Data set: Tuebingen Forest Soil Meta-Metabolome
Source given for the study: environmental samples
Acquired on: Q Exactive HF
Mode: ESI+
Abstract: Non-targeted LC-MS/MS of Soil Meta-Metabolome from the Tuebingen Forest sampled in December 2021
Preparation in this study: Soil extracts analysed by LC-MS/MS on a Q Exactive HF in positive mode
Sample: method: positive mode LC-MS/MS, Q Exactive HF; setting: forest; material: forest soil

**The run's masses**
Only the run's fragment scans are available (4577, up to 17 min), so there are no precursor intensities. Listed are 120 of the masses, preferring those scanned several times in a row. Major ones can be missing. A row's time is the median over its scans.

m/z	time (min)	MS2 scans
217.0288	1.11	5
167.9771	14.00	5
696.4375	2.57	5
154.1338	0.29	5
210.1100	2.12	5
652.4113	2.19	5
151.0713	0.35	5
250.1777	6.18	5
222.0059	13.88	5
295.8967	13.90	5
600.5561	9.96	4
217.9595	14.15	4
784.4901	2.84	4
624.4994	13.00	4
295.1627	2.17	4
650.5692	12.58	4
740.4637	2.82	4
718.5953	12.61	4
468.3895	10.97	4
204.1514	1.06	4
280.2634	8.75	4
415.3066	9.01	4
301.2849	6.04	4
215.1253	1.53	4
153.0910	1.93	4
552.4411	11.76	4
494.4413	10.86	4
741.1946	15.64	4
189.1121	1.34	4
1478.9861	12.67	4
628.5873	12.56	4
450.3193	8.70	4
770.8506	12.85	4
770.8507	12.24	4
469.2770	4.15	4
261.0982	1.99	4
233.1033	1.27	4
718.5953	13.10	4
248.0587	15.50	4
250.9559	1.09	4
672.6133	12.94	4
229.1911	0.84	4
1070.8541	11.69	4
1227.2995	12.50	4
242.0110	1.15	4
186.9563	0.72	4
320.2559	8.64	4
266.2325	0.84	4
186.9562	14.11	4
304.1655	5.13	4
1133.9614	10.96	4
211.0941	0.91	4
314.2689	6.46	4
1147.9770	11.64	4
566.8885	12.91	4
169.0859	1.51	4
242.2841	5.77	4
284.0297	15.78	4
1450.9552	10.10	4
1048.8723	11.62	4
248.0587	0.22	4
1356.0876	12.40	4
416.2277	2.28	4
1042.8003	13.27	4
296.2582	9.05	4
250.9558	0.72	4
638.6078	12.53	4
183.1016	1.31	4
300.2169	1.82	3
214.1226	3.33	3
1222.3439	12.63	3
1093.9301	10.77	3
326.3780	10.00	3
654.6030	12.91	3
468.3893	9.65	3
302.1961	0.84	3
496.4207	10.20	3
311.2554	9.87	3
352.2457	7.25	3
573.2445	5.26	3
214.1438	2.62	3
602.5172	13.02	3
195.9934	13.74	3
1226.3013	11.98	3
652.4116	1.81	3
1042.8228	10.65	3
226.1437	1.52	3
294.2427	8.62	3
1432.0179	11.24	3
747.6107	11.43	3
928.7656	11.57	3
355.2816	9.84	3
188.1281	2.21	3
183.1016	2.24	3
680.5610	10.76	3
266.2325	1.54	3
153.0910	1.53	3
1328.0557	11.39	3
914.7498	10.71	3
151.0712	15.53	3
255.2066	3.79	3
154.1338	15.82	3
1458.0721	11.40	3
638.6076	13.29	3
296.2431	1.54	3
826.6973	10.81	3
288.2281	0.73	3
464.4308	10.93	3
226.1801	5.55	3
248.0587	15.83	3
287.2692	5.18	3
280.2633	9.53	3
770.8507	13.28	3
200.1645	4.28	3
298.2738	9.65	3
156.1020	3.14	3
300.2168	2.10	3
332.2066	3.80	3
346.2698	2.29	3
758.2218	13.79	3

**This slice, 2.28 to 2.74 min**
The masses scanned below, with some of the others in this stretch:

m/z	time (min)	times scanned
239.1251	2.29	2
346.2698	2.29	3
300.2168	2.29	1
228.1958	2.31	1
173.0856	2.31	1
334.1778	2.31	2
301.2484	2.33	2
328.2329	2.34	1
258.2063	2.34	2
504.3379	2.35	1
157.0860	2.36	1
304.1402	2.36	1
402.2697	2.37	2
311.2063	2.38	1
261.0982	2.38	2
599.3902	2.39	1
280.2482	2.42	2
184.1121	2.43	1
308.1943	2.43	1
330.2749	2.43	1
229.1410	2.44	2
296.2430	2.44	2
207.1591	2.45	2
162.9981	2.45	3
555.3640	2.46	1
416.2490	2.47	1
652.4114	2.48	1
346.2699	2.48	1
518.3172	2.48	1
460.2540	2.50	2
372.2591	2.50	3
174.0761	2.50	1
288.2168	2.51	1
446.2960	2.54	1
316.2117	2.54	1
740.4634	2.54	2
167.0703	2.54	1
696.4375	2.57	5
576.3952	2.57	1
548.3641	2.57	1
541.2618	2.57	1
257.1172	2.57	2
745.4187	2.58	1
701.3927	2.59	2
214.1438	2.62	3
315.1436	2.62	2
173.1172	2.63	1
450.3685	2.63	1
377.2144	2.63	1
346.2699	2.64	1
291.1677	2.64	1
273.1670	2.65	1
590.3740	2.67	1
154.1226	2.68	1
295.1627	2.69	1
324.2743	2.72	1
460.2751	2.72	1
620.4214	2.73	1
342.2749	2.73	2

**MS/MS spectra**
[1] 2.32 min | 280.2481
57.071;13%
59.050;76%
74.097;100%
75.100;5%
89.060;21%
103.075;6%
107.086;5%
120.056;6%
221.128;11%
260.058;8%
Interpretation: Tentative composition C14H34NO4+.
Fragment ions:
57.071 = C4H9+
59.050 = C3H7O+
74.097 = C4H12N+
103.075 = C5H11O2+
107.086 = C8H11+

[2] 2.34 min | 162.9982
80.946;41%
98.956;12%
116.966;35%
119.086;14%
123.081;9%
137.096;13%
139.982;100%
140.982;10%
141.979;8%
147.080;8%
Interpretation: Likely inorganic or metal-containing ion. A better scan would help confirm this.

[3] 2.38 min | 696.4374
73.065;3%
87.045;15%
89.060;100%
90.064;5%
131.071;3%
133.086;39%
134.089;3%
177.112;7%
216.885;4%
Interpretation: [M+NH4]+ of C30H62O16, probably HO-PEG15-OH, OCCOCCOCCOCCOCCOCCOCCOCCOCCOCCOCCOCCOCCOCCOCCO. Class: Organooxygen compounds.
Fragment ions:
87.045 = C4H7O2+
89.060 = C4H9O2+
133.086 = C6H13O3+
177.112 = C8H17O4+
Ranked candidates for C30H62O16 [M+NH4]+:
HO-PEG15-OH, OCCOCCOCCOCCOCCOCCOCCOCCOCCOCCOCCOCCOCCOCCOCCO (0.89)
something else (0.11)

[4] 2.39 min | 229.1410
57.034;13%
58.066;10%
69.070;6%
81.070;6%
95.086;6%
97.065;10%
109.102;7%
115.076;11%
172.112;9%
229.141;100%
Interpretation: Tentative composition C10H22NaO4+. This ion alone may not settle the call.
Fragment ions:
57.034 = C3H5O+
69.070 = C5H9+
81.070 = C6H9+
95.086 = C7H11+
97.065 = C6H9O+
109.102 = C8H13+
115.076 = C6H11O2+
229.141 = C10H22NaO4+ (precursor)

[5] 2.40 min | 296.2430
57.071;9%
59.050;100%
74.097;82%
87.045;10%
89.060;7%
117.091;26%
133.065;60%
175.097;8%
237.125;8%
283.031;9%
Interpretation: Tentative composition C14H34NO5+.
Fragment ions:
57.071 = C4H9+
59.050 = C3H7O+
74.097 = C4H12N+
87.045 = C4H7O2+
89.060 = C4H9O2+
117.091 = C6H13O2+

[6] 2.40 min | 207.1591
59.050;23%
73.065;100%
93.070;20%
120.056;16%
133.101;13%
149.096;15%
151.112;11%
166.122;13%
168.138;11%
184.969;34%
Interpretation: C10H23O4+; most likely C10H22O4 as [M+H]+. No structure assigned.
Fragment ions:
59.050 = C3H7O+ (loss of C7H16O3)
73.065 = C4H9O+ (loss of C6H14O3)
93.070 = C7H9+
Ranked candidates for C10H22O4 [M+H]+:
COCC(C)OCC(C)OCC(C)O (0.09)
2-[2-(2-methoxypropoxy)propoxy]propan-1-ol, COC(C)COC(C)COC(C)CO (0.04)
something else (0.87)

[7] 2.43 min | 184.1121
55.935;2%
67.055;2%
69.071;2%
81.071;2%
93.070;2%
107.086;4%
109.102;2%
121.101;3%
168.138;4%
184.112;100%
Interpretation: Tentative composition C13H14N+. The call may need more than this one scan.

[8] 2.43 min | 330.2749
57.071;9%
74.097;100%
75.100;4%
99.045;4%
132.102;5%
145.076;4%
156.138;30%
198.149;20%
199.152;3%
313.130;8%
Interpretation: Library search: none. Formula candidates: C17H36N3O3+ 0.14. Small ions: 74.097 C4H12N+.

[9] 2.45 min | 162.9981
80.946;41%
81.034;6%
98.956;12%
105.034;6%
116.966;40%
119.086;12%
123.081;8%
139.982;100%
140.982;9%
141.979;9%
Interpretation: Likely inorganic or metal-containing ion.

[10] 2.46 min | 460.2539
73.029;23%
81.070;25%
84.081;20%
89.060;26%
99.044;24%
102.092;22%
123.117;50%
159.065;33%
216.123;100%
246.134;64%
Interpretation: C22H38NO9+; most likely C22H37NO9 as [M+H]+. No structure assigned.
Fragment ions:
73.029 = C3H5O2+
81.070 = C6H9+
84.081 = C5H10N+
89.060 = C4H9O2+
99.044 = C5H7O2+
102.092 = C5H12NO+
123.117 = C9H15+
159.065 = C7H11O4+
216.123 = C10H18NO4+
246.134 = C11H20NO5+
Ranked candidates for C22H37NO9 [M+H]+:
COC(=O)CCC(=O)OC1CC(C)(C)N(CCOC(=O)CCC(=O)OCCO)C(C)(C)C1 (in silico) (0.20)
something else (0.80)

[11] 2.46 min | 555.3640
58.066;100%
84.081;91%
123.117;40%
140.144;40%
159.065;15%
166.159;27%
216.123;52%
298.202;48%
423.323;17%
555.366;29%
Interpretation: C29H51N2O8+; most likely C29H50N2O8 as [M+H]+. No structure assigned.
Fragment ions:
58.066 = C3H8N+
84.081 = C5H10N+
123.117 = C9H15+
140.144 = C9H18N+
159.065 = C7H11O4+
166.159 = C11H20N+
216.123 = C10H18NO4+
298.202 = C16H28NO4+
423.323 = C24H43N2O4+ (loss of C5H8O4)
555.366 = C29H51N2O8+ (precursor)

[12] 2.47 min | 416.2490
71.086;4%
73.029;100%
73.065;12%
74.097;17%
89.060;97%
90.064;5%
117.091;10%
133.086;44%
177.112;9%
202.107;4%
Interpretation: Tentative composition C17H38NO10+.
Fragment ions:
71.086 = C5H11+
73.029 = C3H5O2+
73.065 = C4H9O+
89.060 = C4H9O2+
117.091 = C6H13O2+
133.086 = C6H13O3+
177.112 = C8H17O4+
Ranked candidates for C17H34O10 [M+NH4]+:
O=COCCOCCOCCOCCOCCOCCOCCOCCO (in silico) (0.12)
O=C(O)CCOCCOCCOCCOCCOCCOCCOCCO (0.04)
something else (0.84)

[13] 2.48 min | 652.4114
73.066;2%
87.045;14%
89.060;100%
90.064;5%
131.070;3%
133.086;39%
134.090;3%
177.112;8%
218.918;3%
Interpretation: [M+NH4]+ of C28H58O15. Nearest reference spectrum HO-PEG14-OH, C(COCCOCCOCCOCCOCCOCCOCCOCCOCCOCCOCCO)OCCOCCO; the fit is partial, so an isomer is as likely.
Fragment ions:
73.066 = C4H9O+
87.045 = C4H7O2+
89.060 = C4H9O2+
131.070 = C6H11O3+
133.086 = C6H13O3+
177.112 = C8H17O4+

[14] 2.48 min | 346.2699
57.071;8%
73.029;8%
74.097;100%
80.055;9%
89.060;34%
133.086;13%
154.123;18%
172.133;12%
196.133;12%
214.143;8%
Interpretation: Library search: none. Formula candidates: C17H36N3O4+ 0.33. Small ions: 133.086 C6H13O3+, 89.060 C4H9O2+, 74.097 C4H12N+, 73.029 C3H5O2+, 57.071 C4H9+. Possible markers: 89.060 (polyethylene glycol unit).

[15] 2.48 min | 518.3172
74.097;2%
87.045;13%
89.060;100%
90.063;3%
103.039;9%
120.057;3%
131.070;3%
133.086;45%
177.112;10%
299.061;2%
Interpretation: C22H48NO12+; most likely C22H44O12 as [M+NH4]+. No structure assigned.
Fragment ions:
87.045 = C4H7O2+
89.060 = C4H9O2+
103.039 = C4H7O3+
133.086 = C6H13O3+
177.112 = C8H17O4+
Ranked candidates:
COC(=O)CCOCCOCCOCCOCCOCCOCCOCCOCCOCCO as [M+NH4]+ (0.23)
NOCCOCCOCCOCCOCCOCCOCCOCCOCCOCCOCCO as [M+H]+ (0.22)
something else (0.55)

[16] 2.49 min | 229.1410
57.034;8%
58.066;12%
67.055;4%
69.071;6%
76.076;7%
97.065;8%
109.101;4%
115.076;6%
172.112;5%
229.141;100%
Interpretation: Elutes with scan 6, and together they fit one molecule, C10H22O4, as [M+H]+ there and [M+Na]+ here. So this ion is probably C10H22NaO4+.
Fragment ions:
57.034 = C3H5O+
67.055 = C5H7+
69.071 = C5H9+
97.065 = C6H9O+
109.101 = C8H13+
115.076 = C6H11O2+
229.141 = C10H22NaO4+ (precursor)

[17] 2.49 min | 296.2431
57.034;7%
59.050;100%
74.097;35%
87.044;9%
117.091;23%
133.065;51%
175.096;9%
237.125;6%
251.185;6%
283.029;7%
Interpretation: Tentative composition C14H34NO5+.
Fragment ions:
57.034 = C3H5O+
59.050 = C3H7O+
74.097 = C4H12N+
87.044 = C4H7O2+
117.091 = C6H13O2+

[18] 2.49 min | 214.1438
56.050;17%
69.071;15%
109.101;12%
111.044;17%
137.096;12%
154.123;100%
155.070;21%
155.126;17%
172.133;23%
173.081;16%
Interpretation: Ion formula C11H20NO3+; adduct and structure open.
Fragment ions:
56.050 = C3H6N+ (loss of C8H14O3)
69.071 = C5H9+ (loss of C6H11NO3)
109.101 = C8H13+ (loss of C3H7NO3)
111.044 = C6H7O2+ (loss of C5H13NO)
137.096 = C9H13O+ (loss of C2H7NO2)
154.123 = C9H16NO+ (loss of C2H4O2)
155.070 = C8H11O3+ (loss of C3H9N)
172.133 = C9H18NO2+ (loss of C2H2O)

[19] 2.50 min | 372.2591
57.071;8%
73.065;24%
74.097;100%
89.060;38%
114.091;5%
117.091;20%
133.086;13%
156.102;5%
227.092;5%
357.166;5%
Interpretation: Ion formula C16H38NO8+; adduct and structure open. Class: Organooxygen compounds. A better scan would help confirm this.
Fragment ions:
57.071 = C4H9+
73.065 = C4H9O+
89.060 = C4H9O2+
117.091 = C6H13O2+
133.086 = C6H13O3+
156.102 = C8H14NO2+

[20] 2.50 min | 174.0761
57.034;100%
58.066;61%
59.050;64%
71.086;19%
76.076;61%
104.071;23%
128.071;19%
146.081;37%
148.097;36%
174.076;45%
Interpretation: Ion formula C7H12NO4+; adduct and structure open.
Fragment ions:
57.034 = C3H5O+ (loss of C4H7NO3)
58.066 = C3H8N+ (loss of C4H4O4)
59.050 = C3H7O+ (loss of C4H5NO3)
71.086 = C5H11+ (loss of C2HNO4)
76.076 = C3H10NO+ (loss of C4H2O3)
104.071 = C4H10NO2+ (loss of C3H2O2)
128.071 = C6H10NO2+ (loss of CH2O2)
146.081 = C6H12NO3+ (loss of CO)
174.076 = C7H12NO4+ (precursor)

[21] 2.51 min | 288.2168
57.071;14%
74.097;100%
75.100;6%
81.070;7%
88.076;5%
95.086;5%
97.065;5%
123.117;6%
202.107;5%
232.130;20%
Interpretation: Ion formula C15H30NO4+; adduct and structure open.
Fragment ions:
57.071 = C4H9+
81.070 = C6H9+
95.086 = C7H11+ (loss of C8H19NO4)
97.065 = C6H9O+ (loss of C9H21NO3)
123.117 = C9H15+ (loss of C6H15NO4)
202.107 = C9H16NO4+ (loss of C6H14)

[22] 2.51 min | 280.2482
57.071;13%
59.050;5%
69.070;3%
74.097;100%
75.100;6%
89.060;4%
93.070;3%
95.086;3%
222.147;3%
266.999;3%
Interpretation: Tentative composition C14H34NO4+.
Fragment ions:
57.071 = C4H9+
59.050 = C3H7O+
74.097 = C4H12N+

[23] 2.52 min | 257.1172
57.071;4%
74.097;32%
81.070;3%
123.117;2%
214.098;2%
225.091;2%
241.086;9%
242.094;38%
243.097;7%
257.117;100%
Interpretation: C16H17O3+; most likely C16H16O3 as [M+H]+. No structure assigned.
Fragment ions:
57.071 = C4H9+
81.070 = C6H9+ (loss of C10H8O3)
225.091 = C15H13O2+ (loss of CH4O)
241.086 = C15H13O3+ (loss of CH4)
242.094 = C15H14O3+•
257.117 = C16H17O3+ (precursor)

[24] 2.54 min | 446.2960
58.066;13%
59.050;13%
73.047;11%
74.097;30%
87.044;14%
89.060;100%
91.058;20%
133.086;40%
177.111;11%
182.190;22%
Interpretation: Ion formula C19H44NO10+; adduct and structure open. Class: Organooxygen compounds.
Fragment ions:
59.050 = C3H7O+
87.044 = C4H7O2+
89.060 = C4H9O2+
133.086 = C6H13O3+
182.190 = C12H24N+

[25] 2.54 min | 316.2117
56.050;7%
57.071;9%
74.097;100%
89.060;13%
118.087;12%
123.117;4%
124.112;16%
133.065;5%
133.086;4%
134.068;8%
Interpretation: Ion formula C16H30NO5+; adduct and structure open.
Fragment ions:
56.050 = C3H6N+
57.071 = C4H9+
74.097 = C4H12N+
89.060 = C4H9O2+
118.087 = C5H12NO2+ (loss of C11H18O3)
123.117 = C9H15+ (loss of C7H15NO5)
124.112 = C8H14N+ (loss of C8H16O5)
133.065 = C9H9O+
133.086 = C6H13O3+ (loss of C10H17NO2)
Ranked candidates for C16H29NO5 [M+H]+:
butoctamide semisuccinate, CCCCC(CC)CNC(=O)CC(C)OC(=O)CCC(=O)O (0.12)
something else (0.88)

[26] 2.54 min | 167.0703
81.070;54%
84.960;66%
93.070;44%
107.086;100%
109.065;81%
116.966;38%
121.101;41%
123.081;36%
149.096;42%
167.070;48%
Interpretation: Ion formula C9H11O3+; adduct and structure open.
Fragment ions:
81.070 = C6H9+ (loss of C3H2O3)
93.070 = C7H9+ (loss of C2H2O3)
109.065 = C7H9O+ (loss of C2H2O2)
123.081 = C8H11O+ (loss of CO2)
167.070 = C9H11O3+ (precursor)

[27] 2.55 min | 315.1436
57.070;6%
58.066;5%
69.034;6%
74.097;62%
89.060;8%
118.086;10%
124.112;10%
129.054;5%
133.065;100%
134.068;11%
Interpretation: C15H23O7+; most likely C15H22O7 as [M+H]+. No structure assigned.
Fragment ions:
57.070 = C4H9+
69.034 = C4H5O+
89.060 = C4H9O2+
129.054 = C6H9O3+ (loss of C9H14O4)
133.065 = C9H9O+ (loss of C6H14O6)

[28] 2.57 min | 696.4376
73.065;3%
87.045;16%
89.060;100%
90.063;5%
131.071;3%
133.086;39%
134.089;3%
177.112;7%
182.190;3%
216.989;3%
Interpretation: [M+NH4]+ of C30H62O16, probably HO-PEG15-OH, OCCOCCOCCOCCOCCOCCOCCOCCOCCOCCOCCOCCOCCOCCOCCO.
Fragment ions:
87.045 = C4H7O2+
89.060 = C4H9O2+
133.086 = C6H13O3+
177.112 = C8H17O4+
Ranked candidates for C30H62O16 [M+NH4]+:
HO-PEG15-OH, OCCOCCOCCOCCOCCOCCOCCOCCOCCOCCOCCOCCOCCOCCOCCO (0.89)
something else (0.11)

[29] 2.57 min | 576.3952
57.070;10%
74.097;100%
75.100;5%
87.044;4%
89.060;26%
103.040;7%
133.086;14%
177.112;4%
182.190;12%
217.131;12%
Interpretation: Tentative composition C26H58NO12+. The call may need more than this one scan.
Fragment ions:
57.070 = C4H9+
87.044 = C4H7O2+
89.060 = C4H9O2+
103.040 = C4H7O3+
133.086 = C6H13O3+
182.190 = C12H24N+

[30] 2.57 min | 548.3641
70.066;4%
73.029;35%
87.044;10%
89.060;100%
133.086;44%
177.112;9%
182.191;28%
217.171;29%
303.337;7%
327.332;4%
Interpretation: Tentative composition C24H54NO12+. Class: Organooxygen compounds.
Fragment ions:
73.029 = C3H5O2+
87.044 = C4H7O2+
89.060 = C4H9O2+
133.086 = C6H13O3+
177.112 = C8H17O4+
182.191 = C12H24N+

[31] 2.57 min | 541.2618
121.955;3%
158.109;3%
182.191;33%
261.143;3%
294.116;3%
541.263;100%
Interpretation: Tentative composition C22H46KO12+. This ion alone may not settle the call.

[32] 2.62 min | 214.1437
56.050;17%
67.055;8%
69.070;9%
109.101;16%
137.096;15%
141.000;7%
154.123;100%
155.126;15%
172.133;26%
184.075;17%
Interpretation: Ion formula C11H20NO3+; adduct and structure open.
Fragment ions:
56.050 = C3H6N+ (loss of C8H14O3)
67.055 = C5H7+ (loss of C6H13NO3)
69.070 = C5H9+ (loss of C6H11NO3)
109.101 = C8H13+ (loss of C3H7NO3)
137.096 = C9H13O+ (loss of C2H7NO2)
154.123 = C9H16NO+ (loss of C2H4O2)
172.133 = C9H18NO2+ (loss of C2H2O)

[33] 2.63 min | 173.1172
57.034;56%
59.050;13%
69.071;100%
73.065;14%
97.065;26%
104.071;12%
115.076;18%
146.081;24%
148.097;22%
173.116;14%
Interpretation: C9H17O3+; most likely C9H16O3 as [M+H]+. No structure assigned.
Fragment ions:
57.034 = C3H5O+ (loss of C6H12O2)
59.050 = C3H7O+ (loss of C6H10O2)
69.071 = C5H9+ (loss of C4H8O3)
73.065 = C4H9O+ (loss of C5H8O2)
97.065 = C6H9O+ (loss of C3H8O2)
115.076 = C6H11O2+ (loss of C3H6O)
173.116 = C9H17O3+ (precursor)
Ranked candidates for C9H16O3 [M+H]+:
2,2-dimethyl-4-(prop-2-enoxymethyl)-1,3-dioxolane, C=CCOCC1COC(C)(C)O1 (0.13)
something else (0.87)

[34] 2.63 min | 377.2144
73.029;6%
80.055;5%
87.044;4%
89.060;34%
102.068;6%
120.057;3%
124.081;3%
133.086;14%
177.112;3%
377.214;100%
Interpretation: Tentatively CCOCCOCCOCCOCCOCCOCCOCCO (C16H34O8, [M+Na]+). This ion alone may not settle the call.
Fragment ions:
73.029 = C3H5O2+
87.044 = C4H7O2+
89.060 = C4H9O2+
133.086 = C6H13O3+
177.112 = C8H17O4+
377.214 = C16H34NaO8+ (precursor)

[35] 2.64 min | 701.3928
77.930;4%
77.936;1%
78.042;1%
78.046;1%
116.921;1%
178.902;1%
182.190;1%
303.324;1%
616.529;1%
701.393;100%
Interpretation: This mass peaks at the same time as that of scan 3, and the two masses fit one molecule, C30H62O16, as [M+NH4]+ there and [M+Na]+ here. So this ion is probably C30H62NaO16+.

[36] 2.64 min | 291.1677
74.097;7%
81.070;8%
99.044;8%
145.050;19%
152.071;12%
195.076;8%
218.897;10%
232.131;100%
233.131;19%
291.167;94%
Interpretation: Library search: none. No formula scored well. Small ions: 99.044 C5H7O2+, 81.070 C6H9+, 74.097 C4H12N+.

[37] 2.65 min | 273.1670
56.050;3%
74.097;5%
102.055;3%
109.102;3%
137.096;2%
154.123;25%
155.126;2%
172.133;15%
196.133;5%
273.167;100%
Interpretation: Ion formula C12H26NaO5+; adduct and structure open. This ion alone may not settle the call.

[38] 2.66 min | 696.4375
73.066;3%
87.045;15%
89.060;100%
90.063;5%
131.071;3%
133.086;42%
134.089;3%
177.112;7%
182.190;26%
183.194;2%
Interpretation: Ion formula C30H66NO16+; adduct and structure open. Class: Organooxygen compounds.
Fragment ions:
87.045 = C4H7O2+
89.060 = C4H9O2+
133.086 = C6H13O3+
177.112 = C8H17O4+
182.190 = C12H24N+

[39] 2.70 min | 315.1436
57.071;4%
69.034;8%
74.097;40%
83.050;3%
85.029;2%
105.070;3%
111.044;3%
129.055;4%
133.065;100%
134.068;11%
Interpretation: C15H23O7+; most likely C15H22O7 as [M+H]+. No structure assigned.
Fragment ions:
69.034 = C4H5O+
133.065 = C9H9O+ (loss of C6H14O6)

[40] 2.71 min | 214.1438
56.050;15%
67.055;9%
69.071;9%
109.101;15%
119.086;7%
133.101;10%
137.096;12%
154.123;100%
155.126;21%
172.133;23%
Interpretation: Ion formula C11H20NO3+; adduct and structure open.
Fragment ions:
56.050 = C3H6N+ (loss of C8H14O3)
67.055 = C5H7+ (loss of C6H13NO3)
69.071 = C5H9+ (loss of C6H11NO3)
109.101 = C8H13+ (loss of C3H7NO3)
119.086 = C9H11+
133.101 = C10H13+
137.096 = C9H13O+ (loss of C2H7NO2)
154.123 = C9H16NO+ (loss of C2H4O2)
172.133 = C9H18NO2+ (loss of C2H2O)

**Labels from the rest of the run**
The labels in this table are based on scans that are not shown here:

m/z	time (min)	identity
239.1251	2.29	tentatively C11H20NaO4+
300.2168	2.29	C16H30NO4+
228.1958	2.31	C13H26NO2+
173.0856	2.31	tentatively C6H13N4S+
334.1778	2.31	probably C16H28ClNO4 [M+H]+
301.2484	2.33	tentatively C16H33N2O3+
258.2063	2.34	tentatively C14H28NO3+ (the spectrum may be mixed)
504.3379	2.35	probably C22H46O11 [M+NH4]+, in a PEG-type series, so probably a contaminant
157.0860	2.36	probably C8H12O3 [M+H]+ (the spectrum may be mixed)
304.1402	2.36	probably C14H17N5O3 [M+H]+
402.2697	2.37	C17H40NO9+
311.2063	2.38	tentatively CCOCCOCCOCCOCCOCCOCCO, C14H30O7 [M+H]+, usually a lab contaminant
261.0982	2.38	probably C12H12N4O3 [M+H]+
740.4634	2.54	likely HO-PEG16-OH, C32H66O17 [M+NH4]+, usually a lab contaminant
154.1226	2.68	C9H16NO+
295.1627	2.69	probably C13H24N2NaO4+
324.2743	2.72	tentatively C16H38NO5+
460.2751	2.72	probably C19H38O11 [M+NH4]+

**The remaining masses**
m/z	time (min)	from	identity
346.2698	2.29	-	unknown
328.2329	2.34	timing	probably [M+NH4]+ of the molecule that gives 311.2063 (tentatively CCOCCOCCOCCOCCOCCOCCO), usually a lab contaminant
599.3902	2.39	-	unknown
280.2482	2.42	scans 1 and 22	tentatively C14H34NO4+
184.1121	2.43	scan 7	tentatively C13H14N+
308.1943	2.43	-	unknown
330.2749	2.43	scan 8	unknown
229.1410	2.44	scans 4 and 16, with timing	probably [M+Na]+ of the molecule that gives 207.1591 (C10H22O4)
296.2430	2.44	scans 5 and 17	tentatively C14H34NO5+
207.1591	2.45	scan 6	probably C10H22O4 [M+H]+
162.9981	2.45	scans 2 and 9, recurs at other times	probably an inorganic or metal-containing ion (perhaps background, or a peak's tail)
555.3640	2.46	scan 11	probably C29H50N2O8 [M+H]+
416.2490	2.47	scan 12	tentatively C17H38NO10+
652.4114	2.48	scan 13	tentatively HO-PEG14-OH or an isomer, C28H58O15 [M+NH4]+, usually a lab contaminant
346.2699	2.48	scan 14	unknown
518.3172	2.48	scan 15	probably C22H44O12 [M+NH4]+
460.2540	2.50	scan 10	probably C22H37NO9 [M+H]+
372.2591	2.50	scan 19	probably C16H38NO8+, in a PEG-type series, so probably a contaminant
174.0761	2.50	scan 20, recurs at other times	C7H12NO4+ (perhaps background, or a peak's tail)
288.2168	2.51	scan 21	C15H30NO4+
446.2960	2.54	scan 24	C19H44NO10+
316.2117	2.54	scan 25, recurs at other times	C16H30NO5+ (perhaps background, or a peak's tail)
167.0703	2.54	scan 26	C9H11O3+
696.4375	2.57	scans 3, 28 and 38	likely HO-PEG15-OH, C30H62O16 [M+NH4]+, usually a lab contaminant
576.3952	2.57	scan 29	tentatively C26H58NO12+
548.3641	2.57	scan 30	tentatively C24H54NO12+, in a PEG-type series, so probably a contaminant
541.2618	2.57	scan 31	tentatively C22H46KO12+
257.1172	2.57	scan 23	probably C16H16O3 [M+H]+
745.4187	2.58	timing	probably [M+Na]+ of the molecule that gives 740.4634 (likely HO-PEG16-OH), usually a lab contaminant
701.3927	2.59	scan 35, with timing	probably [M+Na]+ of the molecule that gives 696.4375 (likely HO-PEG15-OH), usually a lab contaminant
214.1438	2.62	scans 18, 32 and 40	C11H20NO3+
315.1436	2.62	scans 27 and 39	probably C15H22O7 [M+H]+
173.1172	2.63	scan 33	probably C9H16O3 [M+H]+
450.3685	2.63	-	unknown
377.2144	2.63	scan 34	tentatively CCOCCOCCOCCOCCOCCOCCOCCO, C16H34O8 [M+Na]+, usually a lab contaminant
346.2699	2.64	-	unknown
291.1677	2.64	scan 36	unknown
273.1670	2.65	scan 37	probably C12H26NaO5+
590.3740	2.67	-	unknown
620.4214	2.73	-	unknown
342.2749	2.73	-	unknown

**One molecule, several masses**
- At 2.38 min, 2 masses probably come from one molecule, tentatively CCOCCOCCOCCOCCOCCOCCO (C14H30O7), usually a lab contaminant: 311.2063 [M+H]+ and 328.2329 [M+NH4]+.
- At 2.45 min, 2 masses probably come from one molecule, C10H22O4: 207.1591 [M+H]+ and 229.1410 [M+Na]+.
- At 2.54 min, 2 masses probably come from one molecule, likely HO-PEG16-OH (C32H66O17), usually a lab contaminant: 740.4634 [M+NH4]+ and 745.4187 [M+Na]+.
- At 2.57 min, 2 masses probably come from one molecule, likely HO-PEG15-OH (C30H62O16), usually a lab contaminant: 696.4375 [M+NH4]+ and 701.3927 [M+Na]+.